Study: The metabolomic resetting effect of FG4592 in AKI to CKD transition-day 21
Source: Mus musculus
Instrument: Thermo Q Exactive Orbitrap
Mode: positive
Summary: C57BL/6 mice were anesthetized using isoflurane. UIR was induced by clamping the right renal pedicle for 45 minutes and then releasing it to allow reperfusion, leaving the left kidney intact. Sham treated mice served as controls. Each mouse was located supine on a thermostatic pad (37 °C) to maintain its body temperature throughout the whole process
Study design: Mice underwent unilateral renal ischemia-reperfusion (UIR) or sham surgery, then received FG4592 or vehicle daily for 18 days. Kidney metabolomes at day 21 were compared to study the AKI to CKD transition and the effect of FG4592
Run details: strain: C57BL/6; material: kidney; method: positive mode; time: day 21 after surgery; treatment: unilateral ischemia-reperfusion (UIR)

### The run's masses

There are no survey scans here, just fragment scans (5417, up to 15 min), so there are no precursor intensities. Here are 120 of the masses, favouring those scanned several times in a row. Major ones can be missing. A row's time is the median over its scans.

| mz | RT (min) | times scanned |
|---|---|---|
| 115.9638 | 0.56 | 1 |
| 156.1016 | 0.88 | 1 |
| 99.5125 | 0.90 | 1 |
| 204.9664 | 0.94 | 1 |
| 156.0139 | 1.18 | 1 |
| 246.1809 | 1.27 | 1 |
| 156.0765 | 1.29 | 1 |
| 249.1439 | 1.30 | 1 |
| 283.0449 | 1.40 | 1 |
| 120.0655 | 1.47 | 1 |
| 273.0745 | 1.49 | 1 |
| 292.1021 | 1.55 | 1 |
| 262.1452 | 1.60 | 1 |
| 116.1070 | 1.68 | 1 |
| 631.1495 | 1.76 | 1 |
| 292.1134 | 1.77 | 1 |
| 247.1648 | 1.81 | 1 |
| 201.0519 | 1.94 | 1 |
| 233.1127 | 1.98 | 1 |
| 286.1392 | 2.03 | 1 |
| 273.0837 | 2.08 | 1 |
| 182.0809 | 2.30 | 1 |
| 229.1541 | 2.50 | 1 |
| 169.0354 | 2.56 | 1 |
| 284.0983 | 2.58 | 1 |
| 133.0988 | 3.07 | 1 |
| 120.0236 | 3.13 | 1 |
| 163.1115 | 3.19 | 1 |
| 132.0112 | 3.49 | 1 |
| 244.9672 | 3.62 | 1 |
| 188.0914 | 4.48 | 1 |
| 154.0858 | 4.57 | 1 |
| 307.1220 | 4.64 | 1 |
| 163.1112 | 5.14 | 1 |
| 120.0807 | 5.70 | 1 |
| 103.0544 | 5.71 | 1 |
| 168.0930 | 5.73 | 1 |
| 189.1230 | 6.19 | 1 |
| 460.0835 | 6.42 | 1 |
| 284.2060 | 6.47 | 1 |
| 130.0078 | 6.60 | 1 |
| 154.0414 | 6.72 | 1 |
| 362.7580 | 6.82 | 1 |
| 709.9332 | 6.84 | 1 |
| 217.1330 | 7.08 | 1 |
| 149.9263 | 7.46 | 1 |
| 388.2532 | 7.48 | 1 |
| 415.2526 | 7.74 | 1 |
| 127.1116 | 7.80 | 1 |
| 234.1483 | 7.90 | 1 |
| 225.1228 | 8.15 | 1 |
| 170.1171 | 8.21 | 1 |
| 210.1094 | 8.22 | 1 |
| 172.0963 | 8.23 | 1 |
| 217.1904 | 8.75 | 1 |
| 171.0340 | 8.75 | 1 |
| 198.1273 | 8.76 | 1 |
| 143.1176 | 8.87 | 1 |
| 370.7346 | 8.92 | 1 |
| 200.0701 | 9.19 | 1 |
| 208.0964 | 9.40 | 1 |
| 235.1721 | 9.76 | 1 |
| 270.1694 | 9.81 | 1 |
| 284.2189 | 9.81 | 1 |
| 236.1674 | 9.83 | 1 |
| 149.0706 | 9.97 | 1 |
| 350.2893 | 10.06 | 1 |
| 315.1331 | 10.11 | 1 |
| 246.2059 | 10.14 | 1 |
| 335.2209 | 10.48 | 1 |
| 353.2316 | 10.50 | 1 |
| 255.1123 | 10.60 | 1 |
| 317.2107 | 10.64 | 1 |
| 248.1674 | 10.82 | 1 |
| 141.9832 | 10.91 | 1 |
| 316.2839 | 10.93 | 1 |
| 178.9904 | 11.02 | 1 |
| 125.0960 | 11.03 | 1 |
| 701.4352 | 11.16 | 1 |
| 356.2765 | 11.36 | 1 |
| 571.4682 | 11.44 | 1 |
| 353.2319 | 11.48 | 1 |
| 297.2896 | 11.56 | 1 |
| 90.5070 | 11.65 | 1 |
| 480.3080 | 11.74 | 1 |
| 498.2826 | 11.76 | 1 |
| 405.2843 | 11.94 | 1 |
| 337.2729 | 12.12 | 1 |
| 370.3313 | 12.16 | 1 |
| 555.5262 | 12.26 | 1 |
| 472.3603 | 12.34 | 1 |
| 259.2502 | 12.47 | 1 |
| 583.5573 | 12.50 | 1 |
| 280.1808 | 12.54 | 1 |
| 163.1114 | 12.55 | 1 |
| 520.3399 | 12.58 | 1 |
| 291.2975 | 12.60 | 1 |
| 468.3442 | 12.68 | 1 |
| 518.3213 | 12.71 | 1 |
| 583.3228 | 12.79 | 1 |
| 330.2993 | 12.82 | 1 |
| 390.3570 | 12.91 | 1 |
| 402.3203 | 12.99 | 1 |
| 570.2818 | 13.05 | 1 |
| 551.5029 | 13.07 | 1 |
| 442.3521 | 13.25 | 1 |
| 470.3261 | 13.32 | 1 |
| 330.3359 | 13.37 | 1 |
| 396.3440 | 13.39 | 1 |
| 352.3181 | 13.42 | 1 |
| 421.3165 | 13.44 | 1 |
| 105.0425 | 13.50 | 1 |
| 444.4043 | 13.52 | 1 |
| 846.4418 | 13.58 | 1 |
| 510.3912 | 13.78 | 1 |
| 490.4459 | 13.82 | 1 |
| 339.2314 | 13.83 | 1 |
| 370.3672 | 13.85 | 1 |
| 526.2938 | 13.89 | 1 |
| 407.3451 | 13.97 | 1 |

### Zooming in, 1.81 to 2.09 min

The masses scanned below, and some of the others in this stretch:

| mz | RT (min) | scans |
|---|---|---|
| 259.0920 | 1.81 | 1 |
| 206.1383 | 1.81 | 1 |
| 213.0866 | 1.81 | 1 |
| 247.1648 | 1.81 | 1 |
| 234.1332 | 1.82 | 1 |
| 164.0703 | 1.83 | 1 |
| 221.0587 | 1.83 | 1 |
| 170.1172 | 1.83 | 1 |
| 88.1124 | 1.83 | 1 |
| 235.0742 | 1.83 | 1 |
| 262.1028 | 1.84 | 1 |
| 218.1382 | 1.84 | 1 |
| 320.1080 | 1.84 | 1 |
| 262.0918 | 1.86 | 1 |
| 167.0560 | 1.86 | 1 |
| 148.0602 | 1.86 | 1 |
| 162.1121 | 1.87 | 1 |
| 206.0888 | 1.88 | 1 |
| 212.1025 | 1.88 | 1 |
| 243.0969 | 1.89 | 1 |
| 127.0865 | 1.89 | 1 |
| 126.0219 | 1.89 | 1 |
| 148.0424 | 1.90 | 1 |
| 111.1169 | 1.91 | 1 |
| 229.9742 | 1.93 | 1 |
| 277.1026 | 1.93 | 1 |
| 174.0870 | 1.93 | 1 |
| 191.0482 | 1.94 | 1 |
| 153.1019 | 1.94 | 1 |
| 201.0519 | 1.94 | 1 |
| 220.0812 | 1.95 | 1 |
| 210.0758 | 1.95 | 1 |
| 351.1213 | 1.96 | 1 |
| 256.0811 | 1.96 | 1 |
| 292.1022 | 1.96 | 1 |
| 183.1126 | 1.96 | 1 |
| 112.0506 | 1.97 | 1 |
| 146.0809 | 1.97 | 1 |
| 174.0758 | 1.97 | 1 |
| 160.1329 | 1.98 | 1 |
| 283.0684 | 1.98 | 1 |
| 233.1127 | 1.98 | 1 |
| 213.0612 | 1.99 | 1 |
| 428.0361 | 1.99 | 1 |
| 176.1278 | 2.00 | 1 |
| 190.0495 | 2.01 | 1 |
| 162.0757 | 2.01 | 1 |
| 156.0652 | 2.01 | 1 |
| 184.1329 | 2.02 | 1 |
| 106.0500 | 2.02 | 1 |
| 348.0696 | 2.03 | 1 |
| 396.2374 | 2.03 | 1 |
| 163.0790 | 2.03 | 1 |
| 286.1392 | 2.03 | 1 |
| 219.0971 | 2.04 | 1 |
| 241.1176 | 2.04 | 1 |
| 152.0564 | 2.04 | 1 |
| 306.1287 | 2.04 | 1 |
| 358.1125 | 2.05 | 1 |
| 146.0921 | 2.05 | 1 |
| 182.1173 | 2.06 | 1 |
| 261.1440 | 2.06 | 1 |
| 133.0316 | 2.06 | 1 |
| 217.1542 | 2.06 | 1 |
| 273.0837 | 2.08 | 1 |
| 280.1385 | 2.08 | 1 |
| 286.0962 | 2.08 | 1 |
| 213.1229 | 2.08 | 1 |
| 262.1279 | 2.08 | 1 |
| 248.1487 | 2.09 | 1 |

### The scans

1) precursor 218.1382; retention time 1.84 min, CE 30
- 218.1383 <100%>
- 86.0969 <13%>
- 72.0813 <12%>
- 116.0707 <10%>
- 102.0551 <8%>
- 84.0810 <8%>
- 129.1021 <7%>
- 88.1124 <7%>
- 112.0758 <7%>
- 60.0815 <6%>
Composition C10H20NO4+; not identified further. Confidence 0.99. Class: Carboxylic acids and derivatives.
Fragment ions: 218.1383 C10H20NO4+ (precursor) | 116.0707 C5H10NO2+ | 112.0758 C6H10NO+ | 102.0551 C4H8NO2+ | 88.1124 C5H14N+ | 86.0969 C5H12N+ | 84.0810 C5H10N+ | 72.0813 C4H10N+ | 60.0815 C3H10N+

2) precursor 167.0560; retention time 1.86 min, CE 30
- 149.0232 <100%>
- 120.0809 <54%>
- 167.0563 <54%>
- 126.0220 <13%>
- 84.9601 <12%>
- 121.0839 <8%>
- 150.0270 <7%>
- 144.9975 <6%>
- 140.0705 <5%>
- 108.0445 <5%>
C6H7N4O2+; most likely C6H6N4O2 as [M+H]+. No structure assigned. Confidence 0.74. The spectrum may be mixed.
Ranked candidates for C6H6N4O2 [M+H]+: 0.05 9-Methylxanthine, Cn1cnc2c(=O)[nH]c(=O)[nH]c21 | 0.05 3-Methylxanthine, Cn1c(=O)[nH]c(=O)c2[nH]cnc21 | 0.04 7-methylxanthine, Cn1cnc2nc(O)nc(O)c21 | 0.86 not listed

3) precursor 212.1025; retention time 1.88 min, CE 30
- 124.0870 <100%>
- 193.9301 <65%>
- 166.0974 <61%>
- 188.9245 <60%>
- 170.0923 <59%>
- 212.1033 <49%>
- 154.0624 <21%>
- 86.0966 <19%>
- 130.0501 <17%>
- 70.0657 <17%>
C9H14N3O3+; most likely C9H13N3O3 as [M+H]+. No structure assigned. Confidence 0.96. Class: Carboxylic acids and derivatives.
Fragment ions: 212.1033 C9H14N3O3+ (precursor) | 170.0923 C7H12N3O2+ loss of C2H2O | 166.0974 C8H12N3O+ loss of CH2O2 | 154.0624 C8H10O3+• | 130.0501 C5H8NO3+ loss of C4H6N2 | 124.0870 C6H10N3+ loss of C3H4O3 | 86.0966 C5H12N+ | 70.0657 C4H8N+
Ranked candidates for C9H13N3O3 [M+H]+: 0.12 N-Acetyl-1-methyl-histidine, CC(=O)NC(Cc1cn(C)cn1)C(=O)O | 0.88 not listed

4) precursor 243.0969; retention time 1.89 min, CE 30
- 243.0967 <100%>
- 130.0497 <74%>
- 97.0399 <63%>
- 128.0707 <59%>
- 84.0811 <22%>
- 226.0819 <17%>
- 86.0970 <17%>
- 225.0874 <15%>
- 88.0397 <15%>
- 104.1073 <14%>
Ion formula probably C10H15N2O5+. Confidence 0.80. The spectrum may be mixed.
Fragment ions: 243.0967 C10H15N2O5+ (precursor) | 225.0874 C10H13N2O4+ loss of H2O | 130.0497 C5H8NO3+ | 128.0707 C6H10NO2+ | 97.0399 C4H5N2O+ | 88.0397 C3H6NO2+ | 86.0970 C5H12N+ | 84.0811 C5H10N+

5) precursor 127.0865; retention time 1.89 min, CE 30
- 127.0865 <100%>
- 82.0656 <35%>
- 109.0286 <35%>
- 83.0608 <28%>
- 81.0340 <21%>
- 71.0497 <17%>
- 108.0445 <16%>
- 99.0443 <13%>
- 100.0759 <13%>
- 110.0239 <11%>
Ion formula probably C6H11N2O+. Confidence 0.87. The spectrum may be mixed.
Fragment ions: 127.0865 C6H11N2O+ (precursor) | 100.0759 C5H10NO+ loss of HCN | 83.0608 C4H7N2+ loss of C2H4O | 82.0656 C5H8N+ loss of CH3NO | 81.0340 C5H5O+ loss of CH6N2 | 71.0497 C4H7O+ loss of C2H4N2

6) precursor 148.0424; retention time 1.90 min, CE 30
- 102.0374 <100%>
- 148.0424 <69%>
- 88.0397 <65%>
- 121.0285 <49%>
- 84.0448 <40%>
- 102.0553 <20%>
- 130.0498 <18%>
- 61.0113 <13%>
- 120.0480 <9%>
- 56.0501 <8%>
Composition C5H10NO2S+; not identified further. Confidence 0.98. Class: Carboxylic acids and derivatives.
Fragment ions: 148.0424 C5H10NO2S+ (precursor) | 120.0480 C4H10NOS+ loss of CO | 102.0553 C4H8NO2+ loss of CH2S | 102.0374 C4H8NS+ loss of CH2O2 | 88.0397 C3H6NO2+ loss of C2H4S | 84.0448 C4H6NO+ loss of CH4OS | 61.0113 C2H5S+ loss of C3H5NO2 | 56.0501 C3H6N+ loss of C2H4O2S

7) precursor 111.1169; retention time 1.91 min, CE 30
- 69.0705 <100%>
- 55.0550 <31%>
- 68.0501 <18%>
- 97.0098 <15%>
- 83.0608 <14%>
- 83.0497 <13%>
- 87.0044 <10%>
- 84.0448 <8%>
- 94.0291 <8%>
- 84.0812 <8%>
Composition C8H15+; not identified further. Confidence 0.92.
Fragment ions: 69.0705 C5H9+ loss of C3H6 | 55.0550 C4H7+ loss of C4H8

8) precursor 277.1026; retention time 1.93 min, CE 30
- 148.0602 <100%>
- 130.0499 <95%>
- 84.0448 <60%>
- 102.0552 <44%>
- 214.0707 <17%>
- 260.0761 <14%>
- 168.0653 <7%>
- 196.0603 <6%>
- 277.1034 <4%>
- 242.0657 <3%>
.gamma.-Glutamyl-L-glutamic Acid, C10H16N2O7, [M+H]+, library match (level 2). SMILES NC(CCC(=O)NC(CCC(=O)O)C(=O)O)C(=O)O. (Organic acids and derivatives / Carboxylic acids and derivatives).
Fragment ions: 277.1034 C10H17N2O7+ (precursor) | 260.0761 C10H14NO7+ loss of NH3 | 242.0657 C10H12NO6+ loss of H2O + NH3 | 214.0707 C9H12NO5+ loss of CH5NO2 | 196.0603 C9H10NO4+ | 168.0653 C8H10NO3+ | 148.0602 C5H10NO4+ (*NC(CCC(=O)O)C(=O)O) | 130.0499 C5H8NO3+ (*C(=O)CCC(N)C(=O)O) | 102.0552 C4H8NO2+ (*CCC(N)C(=O)O) | 84.0448 C4H6NO+

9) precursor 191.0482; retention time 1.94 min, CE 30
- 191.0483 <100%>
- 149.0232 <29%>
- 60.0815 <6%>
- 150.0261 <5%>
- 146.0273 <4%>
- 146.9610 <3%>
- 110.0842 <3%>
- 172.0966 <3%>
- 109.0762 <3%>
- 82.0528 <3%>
Composition C6H11N2O3S+; not identified further. This scan alone may not settle the call.

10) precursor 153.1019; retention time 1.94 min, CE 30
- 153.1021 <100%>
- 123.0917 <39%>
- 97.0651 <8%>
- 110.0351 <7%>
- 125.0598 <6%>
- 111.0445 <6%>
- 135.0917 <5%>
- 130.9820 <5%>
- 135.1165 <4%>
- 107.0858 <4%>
Composition C8H13N2O+; not identified further. Confidence 0.92.
Fragment ions: 153.1021 C8H13N2O+ (precursor) | 135.0917 C8H11N2+ loss of H2O | 123.0917 C7H11N2+ loss of CH2O | 97.0651 C6H9O+ loss of C2H4N2

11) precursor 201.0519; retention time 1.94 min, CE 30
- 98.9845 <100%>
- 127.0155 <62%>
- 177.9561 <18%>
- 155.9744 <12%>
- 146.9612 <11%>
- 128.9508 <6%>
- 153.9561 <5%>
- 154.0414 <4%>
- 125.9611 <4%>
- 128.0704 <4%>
C5H14O6P+; most likely C5H13O6P as [M+H]+. No structure assigned. Confidence 0.91.
Fragment ions: 127.0155 C2H8O4P+ loss of C3H6O2 | 98.9845 H4O4P+
Ranked candidates for C5H13O6P [M+H]+: 0.09 1,3-dihydroxypropan-2-yl ethyl hydrogen phosphate, CCOP(=O)(O)OC(CO)CO | 0.08 2,3-dihydroxypropyl ethyl hydrogen phosphate, CCOP(=O)(O)OCC(O)CO | 0.83 not listed

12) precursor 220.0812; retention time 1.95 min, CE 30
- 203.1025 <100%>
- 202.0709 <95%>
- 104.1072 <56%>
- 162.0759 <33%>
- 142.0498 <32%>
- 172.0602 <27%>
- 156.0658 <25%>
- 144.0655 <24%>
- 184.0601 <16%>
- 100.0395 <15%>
Composition C8H14NO6+; not identified further. Confidence 1.00.
Fragment ions: 202.0709 C8H12NO5+ loss of H2O | 184.0601 C8H10NO4+ loss of 2 H2O | 172.0602 C7H10NO4+ loss of CH4O2 | 162.0759 C6H12NO4+ loss of C2H2O2 | 156.0658 C7H10NO3+ loss of CH2O2 + H2O | 144.0655 C6H10NO3+ loss of C2H4O3 | 142.0498 C6H8NO3+ loss of C2H6O3 | 104.1072 C5H14NO+ | 100.0395 C4H6NO2+

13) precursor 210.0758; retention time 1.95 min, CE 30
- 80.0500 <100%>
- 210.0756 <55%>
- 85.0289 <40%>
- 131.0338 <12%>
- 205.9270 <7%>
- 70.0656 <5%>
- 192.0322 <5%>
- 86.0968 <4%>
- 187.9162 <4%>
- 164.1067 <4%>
Composition C10H12NO4+; not identified further. Confidence 0.99.
Fragment ions: 210.0756 C10H12NO4+ (precursor) | 131.0338 C5H7O4+ loss of C5H5N | 85.0289 C4H5O2+ | 80.0500 C5H6N+ | 70.0656 C4H8N+

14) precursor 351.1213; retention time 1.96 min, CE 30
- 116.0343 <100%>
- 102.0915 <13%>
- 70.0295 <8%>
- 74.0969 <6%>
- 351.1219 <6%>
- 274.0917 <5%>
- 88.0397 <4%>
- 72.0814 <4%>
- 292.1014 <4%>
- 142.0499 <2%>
Ion formula probably C12H20N3O9+. The selected precursor is its M+1 isotope peak. Confidence 0.53.

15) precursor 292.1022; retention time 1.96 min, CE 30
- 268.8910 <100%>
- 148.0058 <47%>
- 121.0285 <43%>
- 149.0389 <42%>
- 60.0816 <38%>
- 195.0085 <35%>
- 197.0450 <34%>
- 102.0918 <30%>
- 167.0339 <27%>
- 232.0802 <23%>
Ion formula probably C11H18NO8+.

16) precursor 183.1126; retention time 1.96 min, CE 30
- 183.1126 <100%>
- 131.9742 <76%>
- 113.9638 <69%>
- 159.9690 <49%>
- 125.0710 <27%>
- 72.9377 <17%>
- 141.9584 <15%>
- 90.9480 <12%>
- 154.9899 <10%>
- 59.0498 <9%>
Likely inorganic or metal-containing ion. Confidence 0.80. The spectrum may be mixed.

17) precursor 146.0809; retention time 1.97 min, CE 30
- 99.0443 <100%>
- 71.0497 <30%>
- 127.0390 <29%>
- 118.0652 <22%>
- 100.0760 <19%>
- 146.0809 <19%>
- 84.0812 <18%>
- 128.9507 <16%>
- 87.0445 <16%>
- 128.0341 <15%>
Composition C6H12NO3+; not identified further. Confidence 0.98.
Fragment ions: 146.0809 C6H12NO3+ (precursor) | 100.0760 C5H10NO+ loss of CH2O2 | 99.0443 C5H7O2+ loss of CH5NO | 87.0445 C4H7O2+ loss of C2H5NO | 84.0812 C5H10N+ loss of CH2O3 | 71.0497 C4H7O+ loss of C2H5NO2

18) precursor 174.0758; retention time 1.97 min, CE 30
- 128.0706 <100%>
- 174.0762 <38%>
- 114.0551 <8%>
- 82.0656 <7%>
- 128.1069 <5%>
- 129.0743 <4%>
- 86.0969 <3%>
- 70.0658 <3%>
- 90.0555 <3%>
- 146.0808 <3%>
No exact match. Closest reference: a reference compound, CC(CO)N1CC(O)CC1C(=O)O ([M+H]+ 190.1074), shifted by -16.0313 (-CH4). Formula C7H11NO4, [M+H]+. The scaffold is a hypothesis.
Fragment ions: 174.0762 C7H12NO4+ (precursor) | 128.0706 C6H10NO2+ loss of CH2O2 | 114.0551 C5H8NO2+ loss of C2H4O2

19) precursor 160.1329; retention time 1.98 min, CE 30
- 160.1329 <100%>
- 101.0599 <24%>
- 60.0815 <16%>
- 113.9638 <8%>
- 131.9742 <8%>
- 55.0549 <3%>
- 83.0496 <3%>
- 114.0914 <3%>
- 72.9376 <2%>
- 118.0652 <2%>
Composition C8H18NO2+; not identified further. Confidence 1.00.
Fragment ions: 160.1329 C8H18NO2+ (precursor) | 114.0914 C6H12NO+ loss of C2H6O | 101.0599 C5H9O2+ loss of C3H9N | 83.0496 C5H7O+ | 60.0815 C3H10N+ | 55.0549 C4H7+

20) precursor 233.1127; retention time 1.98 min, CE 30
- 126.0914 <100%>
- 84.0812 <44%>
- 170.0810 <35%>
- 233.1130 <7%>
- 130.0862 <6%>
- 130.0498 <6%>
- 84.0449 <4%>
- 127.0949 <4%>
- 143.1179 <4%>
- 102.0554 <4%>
C9H17N2O5+; most likely C9H16N2O5 as [M+H]+. No structure assigned. Confidence 0.86. Class: Carboxylic acids and derivatives.
Fragment ions: 233.1130 C9H17N2O5+ (precursor) | 170.0810 C8H12NO3+ loss of CH5NO2 | 130.0862 C6H12NO2+ | 130.0498 C5H8NO3+ | 126.0914 C7H12NO+ | 84.0812 C5H10N+
Ranked candidates for C9H16N2O5 [M+H]+: 0.24 2-amino-6-[(2-carboxyacetyl)amino]hexanoic acid, NC(CCCCNC(=O)CC(=O)O)C(=O)O | 0.76 not listed

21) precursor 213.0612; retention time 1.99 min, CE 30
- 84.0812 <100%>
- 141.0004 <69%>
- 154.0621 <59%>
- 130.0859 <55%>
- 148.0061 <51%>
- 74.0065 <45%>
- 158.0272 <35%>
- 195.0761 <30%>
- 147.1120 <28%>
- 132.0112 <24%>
Formula: undetermined. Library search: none. The spectrum may be mixed.

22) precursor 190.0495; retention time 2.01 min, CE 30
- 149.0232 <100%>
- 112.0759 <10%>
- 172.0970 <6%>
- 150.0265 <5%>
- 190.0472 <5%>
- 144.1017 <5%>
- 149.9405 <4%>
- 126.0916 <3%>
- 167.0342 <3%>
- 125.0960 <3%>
Composition C10H8NO3+; not identified further. This ion alone may not settle the call. Confidence 0.97.
Fragment ions: 149.0232 C8H5O3+ loss of C2H3N

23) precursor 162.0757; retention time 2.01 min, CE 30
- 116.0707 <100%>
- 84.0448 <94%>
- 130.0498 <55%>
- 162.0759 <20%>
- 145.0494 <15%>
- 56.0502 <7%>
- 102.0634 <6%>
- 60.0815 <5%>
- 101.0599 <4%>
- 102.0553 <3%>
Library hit: Glutamic acid gamma methyl ester; C6H11NO4; [M+H]+; COC(=O)CCC(N)C(=O)O. Isomers are not excluded.
Fragment ions: 162.0759 C6H12NO4+ (precursor) | 145.0494 C6H9O4+ loss of NH3 | 130.0498 C5H8NO3+ loss of CH4O | 116.0707 C5H10NO2+ loss of CH2O2 | 102.0553 C4H8NO2+ (*CCC(N)C(=O)O) | 84.0448 C4H6NO+ loss of C2H6O3 | 56.0502 C3H6N+

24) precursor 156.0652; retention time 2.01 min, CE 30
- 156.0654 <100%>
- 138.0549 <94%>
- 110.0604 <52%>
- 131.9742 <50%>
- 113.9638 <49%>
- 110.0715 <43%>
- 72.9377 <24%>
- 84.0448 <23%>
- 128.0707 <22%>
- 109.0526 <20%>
Composition C7H10NO3+; not identified further. This ion alone may not settle the call. Confidence 0.98.
Fragment ions: 156.0654 C7H10NO3+ (precursor) | 138.0549 C7H8NO2+ loss of H2O | 128.0707 C6H10NO2+ loss of CO | 110.0604 C6H8NO+ loss of CH2O2 | 109.0526 C6H7NO+• | 84.0448 C4H6NO+ loss of C3H4O2

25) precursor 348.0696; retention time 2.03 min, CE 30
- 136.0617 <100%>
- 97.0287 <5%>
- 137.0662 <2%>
adenosine 5'-monophosphate, Nc1ncnc2c1ncn2C1OC(COP(=O)(O)O)C(O)C1O or a close isomer (C10H14N5O7P, [M+H]+). Confidence 0.93. Class: Purine nucleotides.
Fragment ions: 97.0287 C5H5O2+
Ranked candidates for C10H14N5O7P [M+H]+: 0.41 adenosine 5'-monophosphate, Nc1ncnc2c1ncn2C1OC(COP(=O)(O)O)C(O)C1O | 0.05 2'-Adenylic acid, Nc1ncnc2c1ncn2C1OC(CO)C(O)C1OP(=O)(O)O | 0.04 3'-AMP, Nc1ncnc2c1ncn2C1OC(CO)C(OP(=O)(O)O)C1O | 0.03 7-(5-O-phosphono-ribofuranosyl)-7H-purin-2-amine, N=c1nc2ncn(C3OC(COP(=O)(O)O)C(O)C3O)c2c[nH]1 | 0.47 not listed

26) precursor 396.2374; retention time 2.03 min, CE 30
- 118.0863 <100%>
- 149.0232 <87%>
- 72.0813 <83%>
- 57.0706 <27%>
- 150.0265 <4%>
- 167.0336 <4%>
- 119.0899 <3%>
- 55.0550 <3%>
Level 4: C21H34NO6+.
Fragment ions: 149.0232 C8H5O3+ | 118.0863 C5H12NO2+ | 72.0813 C4H10N+ | 57.0706 C4H9+

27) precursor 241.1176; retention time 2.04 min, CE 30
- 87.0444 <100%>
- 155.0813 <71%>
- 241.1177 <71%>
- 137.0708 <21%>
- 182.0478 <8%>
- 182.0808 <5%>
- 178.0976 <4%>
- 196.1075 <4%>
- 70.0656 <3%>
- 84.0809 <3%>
Ion formula probably C11H17N2O4+. Confidence 0.60.
Fragment ions: 241.1177 C11H17N2O4+ (precursor) | 182.0808 C9H12NO3+ loss of C2H5NO | 155.0813 C7H11N2O2+ loss of C4H6O2 | 137.0708 C7H9N2O+ | 87.0444 C4H7O2+

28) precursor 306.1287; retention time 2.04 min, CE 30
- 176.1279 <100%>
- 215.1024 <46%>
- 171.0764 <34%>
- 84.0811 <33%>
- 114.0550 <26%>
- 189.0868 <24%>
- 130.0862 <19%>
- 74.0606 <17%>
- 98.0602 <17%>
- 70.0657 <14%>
Ion formula probably C11H20N3O7+. This ion alone may not settle the call. Confidence 0.90.
Fragment ions: 215.1024 C9H15N2O4+ loss of C2H5NO3 | 189.0868 C7H13N2O4+ | 176.1279 C8H18NO3+ | 171.0764 C7H11N2O3+ | 130.0862 C6H12NO2+ | 114.0550 C5H8NO2+ | 98.0602 C5H8NO+ | 84.0811 C5H10N+ | 74.0606 C3H8NO+ | 70.0657 C4H8N+

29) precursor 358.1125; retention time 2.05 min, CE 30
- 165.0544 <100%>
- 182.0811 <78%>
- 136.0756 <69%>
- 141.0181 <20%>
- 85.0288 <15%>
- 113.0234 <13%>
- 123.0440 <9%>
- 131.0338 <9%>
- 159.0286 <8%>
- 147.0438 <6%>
Composition C15H20NO9+; not identified further. Confidence 1.00. Class: Carboxylic acids and derivatives.
Fragment ions: 182.0811 C9H12NO3+ | 165.0544 C9H9O3+ | 159.0286 C6H7O5+ | 147.0438 C9H7O2+ | 141.0181 C6H5O4+ | 136.0756 C8H10NO+ | 131.0338 C5H7O4+ | 123.0440 C7H7O2+ | 113.0234 C5H5O3+ | 85.0288 C4H5O2+

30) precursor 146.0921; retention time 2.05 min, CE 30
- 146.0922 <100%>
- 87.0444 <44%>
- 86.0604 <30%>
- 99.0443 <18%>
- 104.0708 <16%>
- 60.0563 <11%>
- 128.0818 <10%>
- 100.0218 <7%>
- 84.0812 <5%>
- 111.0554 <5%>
Level 3: C5H11N3O2 | [M+H]+ | 4-guanidinobutanoic acid or isomer | C(=N)(N)NCCCC(=O)O. Compound class: Organic acids and derivatives / Carboxylic acids and derivatives.
Fragment ions: 146.0922 C5H12N3O2+ (precursor) | 128.0818 C5H10N3O+ loss of H2O | 111.0554 C5H7N2O+ loss of H2O + NH3 | 104.0708 C4H10NO2+ loss of CH2N2 | 87.0444 C4H7O2+ loss of CH5N3 | 86.0604 C4H8NO+ loss of CH4N2O

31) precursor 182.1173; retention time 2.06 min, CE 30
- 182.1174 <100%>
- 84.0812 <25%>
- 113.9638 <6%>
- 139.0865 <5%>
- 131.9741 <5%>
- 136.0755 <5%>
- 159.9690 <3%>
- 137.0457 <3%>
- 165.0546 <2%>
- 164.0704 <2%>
Composition C10H16NO2+; not identified further. Confidence 0.99.
Fragment ions: 182.1174 C10H16NO2+ (precursor) | 136.0755 C8H10NO+ loss of C2H6O | 84.0812 C5H10N+ loss of C5H6O2

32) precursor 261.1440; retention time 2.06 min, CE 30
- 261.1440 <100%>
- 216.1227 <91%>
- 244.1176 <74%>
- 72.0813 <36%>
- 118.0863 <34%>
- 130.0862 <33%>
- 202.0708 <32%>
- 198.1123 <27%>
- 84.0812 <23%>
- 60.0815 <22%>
Composition C11H21N2O5+; not identified further. Confidence 0.96.
Fragment ions: 261.1440 C11H21N2O5+ (precursor) | 244.1176 C11H18NO5+ loss of NH3 | 216.1227 C10H18NO4+ loss of CH3NO | 202.0708 C8H12NO5+ loss of C3H9N | 198.1123 C10H16NO3+ loss of CH5NO2 | 130.0862 C6H12NO2+ | 118.0863 C5H12NO2+ | 84.0812 C5H10N+ | 72.0813 C4H10N+ | 60.0815 C3H10N+

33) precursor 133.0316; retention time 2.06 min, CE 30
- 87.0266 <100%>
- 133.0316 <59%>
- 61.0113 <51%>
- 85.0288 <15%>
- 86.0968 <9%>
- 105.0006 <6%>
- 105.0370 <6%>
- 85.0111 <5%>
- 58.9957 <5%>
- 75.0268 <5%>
Composition C5H9O2S+; not identified further. Confidence 1.00. Class: Lactones.
Fragment ions: 133.0316 C5H9O2S+ (precursor) | 105.0370 C4H9OS+ loss of CO | 105.0006 C3H5O2S+ loss of C2H4 | 87.0266 C4H7S+ loss of CH2O2 | 85.0288 C4H5O2+ loss of CH4S | 85.0111 C4H5S+ loss of CH4O2 | 75.0268 C3H7S+ loss of C2H2O2 | 61.0113 C2H5S+ loss of C3H4O2 | 58.9957 C2H3S+ loss of C3H6O2

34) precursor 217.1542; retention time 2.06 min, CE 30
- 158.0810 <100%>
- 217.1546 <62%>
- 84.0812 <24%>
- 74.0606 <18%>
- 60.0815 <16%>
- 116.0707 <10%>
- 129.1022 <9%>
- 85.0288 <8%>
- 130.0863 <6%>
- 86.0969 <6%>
Composition C10H21N2O3+; not identified further. Confidence 0.99.
Fragment ions: 217.1546 C10H21N2O3+ (precursor) | 158.0810 C7H12NO3+ loss of C3H9N | 130.0863 C6H12NO2+ loss of C4H9NO | 129.1022 C6H13N2O+ loss of C4H8O2 | 116.0707 C5H10NO2+ | 86.0969 C5H12N+ | 85.0288 C4H5O2+ | 84.0812 C5H10N+ | 74.0606 C3H8NO+ | 60.0815 C3H10N+

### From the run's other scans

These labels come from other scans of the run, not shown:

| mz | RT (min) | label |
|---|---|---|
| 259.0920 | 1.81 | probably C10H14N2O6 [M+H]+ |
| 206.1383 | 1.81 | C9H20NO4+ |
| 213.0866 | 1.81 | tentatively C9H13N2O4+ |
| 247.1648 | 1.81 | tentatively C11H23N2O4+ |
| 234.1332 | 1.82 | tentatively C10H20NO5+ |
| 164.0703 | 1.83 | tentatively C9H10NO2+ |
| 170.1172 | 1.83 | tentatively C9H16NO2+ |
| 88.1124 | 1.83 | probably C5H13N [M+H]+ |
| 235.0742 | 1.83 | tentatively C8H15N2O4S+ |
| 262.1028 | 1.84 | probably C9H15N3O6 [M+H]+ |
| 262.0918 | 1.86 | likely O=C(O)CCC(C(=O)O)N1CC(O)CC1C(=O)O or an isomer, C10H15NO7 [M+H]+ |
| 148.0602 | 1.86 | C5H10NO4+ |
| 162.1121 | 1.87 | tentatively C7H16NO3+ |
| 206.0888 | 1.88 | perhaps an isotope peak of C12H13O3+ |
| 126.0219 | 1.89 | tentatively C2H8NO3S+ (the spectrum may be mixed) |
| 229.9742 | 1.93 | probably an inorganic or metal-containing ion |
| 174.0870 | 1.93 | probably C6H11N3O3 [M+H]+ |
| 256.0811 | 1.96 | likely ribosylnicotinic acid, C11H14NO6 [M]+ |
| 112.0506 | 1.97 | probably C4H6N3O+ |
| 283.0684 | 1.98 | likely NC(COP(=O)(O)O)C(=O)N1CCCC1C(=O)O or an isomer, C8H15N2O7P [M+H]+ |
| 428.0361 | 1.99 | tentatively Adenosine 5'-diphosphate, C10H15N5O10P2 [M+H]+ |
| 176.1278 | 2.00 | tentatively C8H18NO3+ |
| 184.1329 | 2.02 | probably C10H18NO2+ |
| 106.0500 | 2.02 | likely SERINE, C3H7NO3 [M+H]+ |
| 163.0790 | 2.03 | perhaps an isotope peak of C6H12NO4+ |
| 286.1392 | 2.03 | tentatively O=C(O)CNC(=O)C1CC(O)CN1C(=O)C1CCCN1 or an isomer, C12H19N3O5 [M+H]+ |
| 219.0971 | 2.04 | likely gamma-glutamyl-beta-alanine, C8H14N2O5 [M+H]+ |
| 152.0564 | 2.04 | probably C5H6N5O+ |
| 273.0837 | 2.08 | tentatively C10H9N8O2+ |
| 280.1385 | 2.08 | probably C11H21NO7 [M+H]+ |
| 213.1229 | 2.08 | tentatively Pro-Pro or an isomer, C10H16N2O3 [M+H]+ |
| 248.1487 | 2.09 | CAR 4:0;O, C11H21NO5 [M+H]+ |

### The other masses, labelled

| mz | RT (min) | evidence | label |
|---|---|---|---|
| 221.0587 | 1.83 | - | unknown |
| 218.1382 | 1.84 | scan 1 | C10H20NO4+ |
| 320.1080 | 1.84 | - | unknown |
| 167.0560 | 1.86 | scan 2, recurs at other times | probably C6H6N4O2 [M+H]+ (the spectrum may be mixed) (perhaps background, or a peak's tail) |
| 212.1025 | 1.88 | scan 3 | probably C9H13N3O3 [M+H]+ |
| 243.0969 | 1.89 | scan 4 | tentatively C10H15N2O5+ (the spectrum may be mixed) |
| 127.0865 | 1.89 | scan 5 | tentatively C6H11N2O+ (the spectrum may be mixed) |
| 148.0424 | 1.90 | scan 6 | C5H10NO2S+ |
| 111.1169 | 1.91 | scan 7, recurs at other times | C8H15+ (perhaps background, or a peak's tail) |
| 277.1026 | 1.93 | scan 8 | putatively .gamma.-Glutamyl-L-glutamic Acid, C10H16N2O7 [M+H]+ |
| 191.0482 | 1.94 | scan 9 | probably C6H11N2O3S+ |
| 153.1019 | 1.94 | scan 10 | C8H13N2O+ |
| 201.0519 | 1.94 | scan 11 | probably C5H13O6P [M+H]+ |
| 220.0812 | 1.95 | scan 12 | C8H14NO6+ |
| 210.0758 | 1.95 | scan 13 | C10H12NO4+ |
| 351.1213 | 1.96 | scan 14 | perhaps an isotope peak of C12H20N3O9+ |
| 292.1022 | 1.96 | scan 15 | tentatively C11H18NO8+ |
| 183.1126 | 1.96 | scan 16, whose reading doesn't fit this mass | unknown |
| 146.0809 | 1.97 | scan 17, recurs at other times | C6H12NO3+ (perhaps background, or a peak's tail) |
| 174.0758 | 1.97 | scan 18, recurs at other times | probably C7H11NO4 [M+H]+ (perhaps background, or a peak's tail) |
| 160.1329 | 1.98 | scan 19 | C8H18NO2+ |
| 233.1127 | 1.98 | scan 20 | probably C9H16N2O5 [M+H]+ |
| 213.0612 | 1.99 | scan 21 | unknown |
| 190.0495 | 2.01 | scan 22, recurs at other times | probably C10H8NO3+ (perhaps background, or a peak's tail) |
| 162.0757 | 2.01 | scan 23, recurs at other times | putatively Glutamic acid gamma methyl ester, C6H11NO4 [M+H]+ (perhaps background, or a peak's tail) |
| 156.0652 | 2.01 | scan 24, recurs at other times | probably C7H10NO3+ (perhaps background, or a peak's tail) |
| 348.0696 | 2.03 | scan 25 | adenosine 5'-monophosphate or an isomer, C10H14N5O7P [M+H]+ |
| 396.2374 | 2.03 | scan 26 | C21H34NO6+ |
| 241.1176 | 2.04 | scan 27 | tentatively C11H17N2O4+ |
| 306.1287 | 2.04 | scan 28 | tentatively C11H20N3O7+ |
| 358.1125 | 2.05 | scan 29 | C15H20NO9+ |
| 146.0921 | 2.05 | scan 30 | tentatively 4-guanidinobutanoic acid or an isomer, C5H11N3O2 [M+H]+ |
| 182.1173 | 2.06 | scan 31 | C10H16NO2+ |
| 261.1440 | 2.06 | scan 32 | C11H21N2O5+ |
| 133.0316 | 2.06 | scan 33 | C5H9O2S+ |
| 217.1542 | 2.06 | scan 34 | C10H21N2O3+ |
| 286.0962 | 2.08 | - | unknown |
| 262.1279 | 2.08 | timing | probably [M+H-H2O]+ of the molecule that gives 280.1385 (C11H21NO7) |

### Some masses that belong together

- At 2.08 min, 2 masses probably come from one molecule, C11H21NO7: 280.1385 [M+H]+ and 262.1279 [M+H-H2O]+.